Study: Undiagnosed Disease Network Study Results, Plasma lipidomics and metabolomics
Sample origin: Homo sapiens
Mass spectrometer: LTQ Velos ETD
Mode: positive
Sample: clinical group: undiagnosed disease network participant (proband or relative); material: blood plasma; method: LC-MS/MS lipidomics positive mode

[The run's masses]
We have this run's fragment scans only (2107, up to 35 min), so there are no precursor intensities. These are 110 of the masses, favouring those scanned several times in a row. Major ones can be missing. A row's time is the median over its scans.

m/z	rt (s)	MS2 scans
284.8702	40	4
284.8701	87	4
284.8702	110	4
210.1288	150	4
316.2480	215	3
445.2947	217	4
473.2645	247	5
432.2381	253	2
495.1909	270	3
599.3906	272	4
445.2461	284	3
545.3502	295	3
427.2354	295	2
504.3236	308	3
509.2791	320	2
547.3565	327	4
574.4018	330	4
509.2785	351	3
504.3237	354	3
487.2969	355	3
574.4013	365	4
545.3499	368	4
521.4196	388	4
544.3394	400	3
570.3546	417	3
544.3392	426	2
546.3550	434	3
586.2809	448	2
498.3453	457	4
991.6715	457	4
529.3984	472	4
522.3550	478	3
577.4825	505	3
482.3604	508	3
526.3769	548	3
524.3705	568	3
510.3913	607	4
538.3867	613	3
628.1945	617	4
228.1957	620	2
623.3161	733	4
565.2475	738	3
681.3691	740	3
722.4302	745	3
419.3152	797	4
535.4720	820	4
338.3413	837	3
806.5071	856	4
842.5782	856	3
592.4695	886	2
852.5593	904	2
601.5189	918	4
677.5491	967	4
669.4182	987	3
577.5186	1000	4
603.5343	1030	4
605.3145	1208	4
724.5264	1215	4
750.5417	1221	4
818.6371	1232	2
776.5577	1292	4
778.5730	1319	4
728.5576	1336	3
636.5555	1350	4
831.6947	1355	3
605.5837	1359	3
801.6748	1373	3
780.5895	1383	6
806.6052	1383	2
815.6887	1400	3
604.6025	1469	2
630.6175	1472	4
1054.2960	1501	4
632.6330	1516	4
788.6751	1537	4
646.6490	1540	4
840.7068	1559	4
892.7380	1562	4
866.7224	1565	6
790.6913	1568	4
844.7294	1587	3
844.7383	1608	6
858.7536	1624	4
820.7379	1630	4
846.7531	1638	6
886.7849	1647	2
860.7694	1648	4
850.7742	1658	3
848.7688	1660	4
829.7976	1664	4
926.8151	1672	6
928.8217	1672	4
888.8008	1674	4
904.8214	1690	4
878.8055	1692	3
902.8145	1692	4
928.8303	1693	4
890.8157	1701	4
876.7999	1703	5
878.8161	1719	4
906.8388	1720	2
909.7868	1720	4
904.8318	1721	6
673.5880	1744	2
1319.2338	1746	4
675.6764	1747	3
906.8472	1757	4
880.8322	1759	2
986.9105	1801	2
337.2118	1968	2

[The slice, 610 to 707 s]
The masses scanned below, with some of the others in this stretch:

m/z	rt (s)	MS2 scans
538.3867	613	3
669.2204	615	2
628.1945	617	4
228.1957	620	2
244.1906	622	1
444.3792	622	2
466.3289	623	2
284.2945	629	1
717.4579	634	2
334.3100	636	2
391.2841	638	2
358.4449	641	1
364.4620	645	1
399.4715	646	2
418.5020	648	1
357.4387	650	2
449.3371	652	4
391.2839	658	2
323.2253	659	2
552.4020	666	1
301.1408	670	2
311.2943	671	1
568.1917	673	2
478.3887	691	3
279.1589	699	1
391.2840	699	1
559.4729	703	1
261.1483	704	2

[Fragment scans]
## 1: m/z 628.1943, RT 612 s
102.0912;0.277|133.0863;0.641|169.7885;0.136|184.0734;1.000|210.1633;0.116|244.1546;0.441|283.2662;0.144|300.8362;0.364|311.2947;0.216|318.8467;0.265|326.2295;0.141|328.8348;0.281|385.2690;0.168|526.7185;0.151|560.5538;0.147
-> Likely siloxane background ion. This scan alone may not settle the call.

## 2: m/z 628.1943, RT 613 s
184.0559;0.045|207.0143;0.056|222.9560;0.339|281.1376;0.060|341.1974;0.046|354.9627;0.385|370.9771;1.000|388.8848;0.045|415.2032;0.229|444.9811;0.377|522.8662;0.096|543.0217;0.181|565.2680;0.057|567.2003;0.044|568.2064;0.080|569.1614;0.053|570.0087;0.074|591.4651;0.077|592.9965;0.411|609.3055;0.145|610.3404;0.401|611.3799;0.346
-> Likely siloxane background ion. This scan alone may not settle the call.

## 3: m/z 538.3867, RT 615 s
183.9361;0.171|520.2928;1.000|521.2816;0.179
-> Composition C27H57NO7P+; not identified further. This scan alone may not settle the call. Much of the strong signal is not assigned to this ion.

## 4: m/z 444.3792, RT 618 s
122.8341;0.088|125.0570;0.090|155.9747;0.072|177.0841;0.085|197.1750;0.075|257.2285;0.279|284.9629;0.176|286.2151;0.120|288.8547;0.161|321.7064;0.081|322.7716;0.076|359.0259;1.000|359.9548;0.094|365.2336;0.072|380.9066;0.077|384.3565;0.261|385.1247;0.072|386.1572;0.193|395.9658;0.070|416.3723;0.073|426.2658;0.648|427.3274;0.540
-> Likely siloxane background ion. This scan alone may not settle the call.

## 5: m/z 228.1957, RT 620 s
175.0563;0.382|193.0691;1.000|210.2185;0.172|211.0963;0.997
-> Ion formula probably C13H26NO2+. This scan alone may not settle the call. Much of the strong signal is not assigned to this ion.

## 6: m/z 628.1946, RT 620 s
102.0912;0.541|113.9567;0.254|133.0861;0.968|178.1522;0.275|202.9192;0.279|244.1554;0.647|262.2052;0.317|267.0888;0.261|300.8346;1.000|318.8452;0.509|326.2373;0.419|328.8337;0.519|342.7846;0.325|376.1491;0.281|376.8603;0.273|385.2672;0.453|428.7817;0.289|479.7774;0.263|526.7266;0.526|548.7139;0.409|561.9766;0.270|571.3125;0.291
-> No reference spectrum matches. No confident formula. Fragments with one fitting formula: 133.0861 C6H13O3+, 102.0912 C5H12NO+. Possible markers: 133.0861 (polyethylene glycol unit).

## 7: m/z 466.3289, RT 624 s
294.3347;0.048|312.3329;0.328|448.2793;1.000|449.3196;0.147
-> Composition C23H49NO6P+; not identified further. This scan alone may not settle the call. Much of the strong signal is not assigned to this ion.

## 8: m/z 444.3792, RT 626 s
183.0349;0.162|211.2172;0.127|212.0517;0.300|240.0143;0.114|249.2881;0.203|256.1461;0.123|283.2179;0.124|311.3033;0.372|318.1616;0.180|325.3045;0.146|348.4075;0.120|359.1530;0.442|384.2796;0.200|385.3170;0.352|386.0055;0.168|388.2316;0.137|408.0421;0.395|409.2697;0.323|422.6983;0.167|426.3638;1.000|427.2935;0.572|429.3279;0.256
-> Likely siloxane background ion. This scan alone may not settle the call.

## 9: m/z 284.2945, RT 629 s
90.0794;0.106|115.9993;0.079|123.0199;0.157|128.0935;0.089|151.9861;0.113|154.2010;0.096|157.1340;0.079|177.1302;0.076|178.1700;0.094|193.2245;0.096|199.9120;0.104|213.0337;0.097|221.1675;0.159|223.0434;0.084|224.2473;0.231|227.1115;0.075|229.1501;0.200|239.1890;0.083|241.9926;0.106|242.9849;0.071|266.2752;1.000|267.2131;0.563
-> Ion formula probably C18H38NO+. Much of the strong signal is not assigned to this ion.

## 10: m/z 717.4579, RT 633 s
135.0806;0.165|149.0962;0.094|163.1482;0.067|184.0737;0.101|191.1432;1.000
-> [M+NH4]+ of C42H57N3O6, probably Antioxidant TH-1790, Cc1cc(C(C)(C)C)c(O)c(C)c1Cn1c(=O)n(Cc2c(C)cc(C(C)(C)C)c(O)c2C)c(=O)n(Cc2c(C)cc(C(C)(C)C)c(O)c2C)c1=O.
Possible structures for C42H57N3O6 [M+NH4]+ (probability): Antioxidant TH-1790, Cc1cc(C(C)(C)C)c(O)c(C)c1Cn1c(=O)n(Cc2c(C)cc(C(C)(C)C)c(O)c2C)c(=O)n(Cc2c(C)cc(C(C)(C)C)c(O)c2C)c1=O, p=0.82; none of these, p=0.18
Assigned peaks: 135.0806: C9H11O+; 149.0962: C10H13O+; 163.1482: C12H19+; 191.1432: C13H19O+

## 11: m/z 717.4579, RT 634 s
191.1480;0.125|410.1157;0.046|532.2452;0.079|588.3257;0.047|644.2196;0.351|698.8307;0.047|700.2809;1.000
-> Ion formula probably C42H61N4O6+. This scan alone may not settle the call. Much of the strong signal is not assigned to this ion.

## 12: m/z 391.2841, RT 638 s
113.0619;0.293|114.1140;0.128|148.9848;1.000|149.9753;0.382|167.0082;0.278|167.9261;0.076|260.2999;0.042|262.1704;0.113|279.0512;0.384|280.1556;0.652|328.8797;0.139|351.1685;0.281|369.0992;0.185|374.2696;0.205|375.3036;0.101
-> Ion formula probably C24H39O4+. Much of the strong signal is not assigned to this ion.

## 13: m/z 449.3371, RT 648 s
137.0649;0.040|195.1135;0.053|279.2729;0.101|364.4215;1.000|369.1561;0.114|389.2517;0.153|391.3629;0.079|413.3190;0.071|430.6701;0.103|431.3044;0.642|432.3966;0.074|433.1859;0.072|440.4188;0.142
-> Ion formula probably C26H45N2O4+. This scan alone may not settle the call. Much of the strong signal is not assigned to this ion.

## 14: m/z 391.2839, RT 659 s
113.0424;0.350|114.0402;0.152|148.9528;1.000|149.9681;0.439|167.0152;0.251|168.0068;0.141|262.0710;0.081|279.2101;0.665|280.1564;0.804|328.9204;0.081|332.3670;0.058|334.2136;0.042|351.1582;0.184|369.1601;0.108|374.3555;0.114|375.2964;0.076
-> Ion formula probably C24H39O4+. Much of the strong signal is not assigned to this ion.

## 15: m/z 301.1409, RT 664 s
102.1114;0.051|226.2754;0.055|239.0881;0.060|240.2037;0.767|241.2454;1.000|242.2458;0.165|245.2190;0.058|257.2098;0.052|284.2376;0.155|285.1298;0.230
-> Ion formula probably C16H22NaO4+. This scan alone may not settle the call. Much of the strong signal is not assigned to this ion.

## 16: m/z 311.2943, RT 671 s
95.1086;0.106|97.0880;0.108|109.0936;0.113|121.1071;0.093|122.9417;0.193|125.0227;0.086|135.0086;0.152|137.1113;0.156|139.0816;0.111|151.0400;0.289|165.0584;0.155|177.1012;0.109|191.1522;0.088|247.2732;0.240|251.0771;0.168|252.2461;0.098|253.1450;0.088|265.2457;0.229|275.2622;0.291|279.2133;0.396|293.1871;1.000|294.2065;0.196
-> Ion formula probably C20H39O2+. This scan alone may not settle the call. Much of the strong signal is not assigned to this ion.

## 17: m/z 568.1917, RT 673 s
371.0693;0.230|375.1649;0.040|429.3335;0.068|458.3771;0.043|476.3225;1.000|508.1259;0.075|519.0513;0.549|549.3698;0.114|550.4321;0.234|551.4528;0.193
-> Likely siloxane background ion. This scan alone may not settle the call.

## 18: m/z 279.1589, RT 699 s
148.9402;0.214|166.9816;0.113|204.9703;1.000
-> Composition C16H23O4+; not identified further. This scan alone may not settle the call. Much of the strong signal is not assigned to this ion.

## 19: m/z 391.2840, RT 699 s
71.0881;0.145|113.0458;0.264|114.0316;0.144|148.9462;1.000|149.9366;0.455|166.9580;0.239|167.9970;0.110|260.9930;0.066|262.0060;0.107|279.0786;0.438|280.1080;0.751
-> Ion formula probably C24H39O4+. This scan alone may not settle the call. Much of the strong signal is not assigned to this ion.

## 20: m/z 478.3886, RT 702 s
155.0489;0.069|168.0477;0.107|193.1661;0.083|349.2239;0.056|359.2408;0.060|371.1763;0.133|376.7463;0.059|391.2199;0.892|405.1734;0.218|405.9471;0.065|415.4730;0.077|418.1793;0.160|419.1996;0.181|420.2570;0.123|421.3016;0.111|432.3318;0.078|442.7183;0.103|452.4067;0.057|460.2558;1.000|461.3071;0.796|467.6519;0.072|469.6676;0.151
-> Ion formula probably C29H52NO4+. Much of the strong signal is not assigned to this ion.

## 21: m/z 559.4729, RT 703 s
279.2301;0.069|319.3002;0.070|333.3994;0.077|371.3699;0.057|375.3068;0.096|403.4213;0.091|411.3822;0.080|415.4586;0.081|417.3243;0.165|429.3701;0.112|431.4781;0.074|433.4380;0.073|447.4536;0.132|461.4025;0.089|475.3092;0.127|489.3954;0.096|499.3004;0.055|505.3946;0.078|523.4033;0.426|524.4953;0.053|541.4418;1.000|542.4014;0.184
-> Ion formula probably C36H63O4+. This scan alone may not settle the call. Much of the strong signal is not assigned to this ion.

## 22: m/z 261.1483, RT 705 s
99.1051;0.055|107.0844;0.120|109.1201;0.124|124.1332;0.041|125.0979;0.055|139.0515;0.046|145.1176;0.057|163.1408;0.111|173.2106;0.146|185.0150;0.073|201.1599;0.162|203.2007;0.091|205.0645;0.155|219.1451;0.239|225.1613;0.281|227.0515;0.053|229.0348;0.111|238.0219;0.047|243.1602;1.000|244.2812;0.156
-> Ion formula probably C16H21O3+. This scan alone may not settle the call. Much of the strong signal is not assigned to this ion.

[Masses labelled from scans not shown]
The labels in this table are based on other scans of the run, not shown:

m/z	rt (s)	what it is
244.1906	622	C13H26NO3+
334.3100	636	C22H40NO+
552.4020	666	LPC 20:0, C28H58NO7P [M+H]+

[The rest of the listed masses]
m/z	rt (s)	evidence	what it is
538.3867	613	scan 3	probably C27H57NO7P+ (the spectrum may be mixed)
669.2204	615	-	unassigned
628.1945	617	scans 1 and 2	probably a siloxane background ion
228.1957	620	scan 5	tentatively C13H26NO2+ (the spectrum may be mixed)
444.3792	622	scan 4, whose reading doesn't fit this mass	unassigned
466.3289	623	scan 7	probably C23H49NO6P+ (the spectrum may be mixed)
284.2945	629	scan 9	tentatively C18H38NO+ (the spectrum may be mixed)
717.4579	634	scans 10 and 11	likely Antioxidant TH-1790, C42H57N3O6 [M+NH4]+, usually a lab contaminant
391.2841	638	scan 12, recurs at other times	tentatively C24H39O4+ (the spectrum may be mixed) (perhaps background, or a peak's tail)
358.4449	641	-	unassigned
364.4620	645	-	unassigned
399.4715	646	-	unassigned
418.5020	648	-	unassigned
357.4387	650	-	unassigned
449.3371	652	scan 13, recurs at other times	tentatively C26H45N2O4+ (the spectrum may be mixed) (perhaps background, or a peak's tail)
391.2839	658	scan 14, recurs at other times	tentatively C24H39O4+ (the spectrum may be mixed) (perhaps background, or a peak's tail)
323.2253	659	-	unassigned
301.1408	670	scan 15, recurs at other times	tentatively C16H22NaO4+ (the spectrum may be mixed) (perhaps background, or a peak's tail)
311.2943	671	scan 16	tentatively C20H39O2+ (the spectrum may be mixed)
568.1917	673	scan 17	probably a siloxane background ion
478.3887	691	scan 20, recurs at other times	tentatively C29H52NO4+ (the spectrum may be mixed) (perhaps background, or a peak's tail)
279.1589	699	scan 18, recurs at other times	probably C16H23O4+ (the spectrum may be mixed) (perhaps background, or a peak's tail)
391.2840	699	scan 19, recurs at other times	tentatively C24H39O4+ (the spectrum may be mixed) (perhaps background, or a peak's tail)
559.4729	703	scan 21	tentatively C36H63O4+ (the spectrum may be mixed)
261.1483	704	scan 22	tentatively C16H21O3+ (the spectrum may be mixed)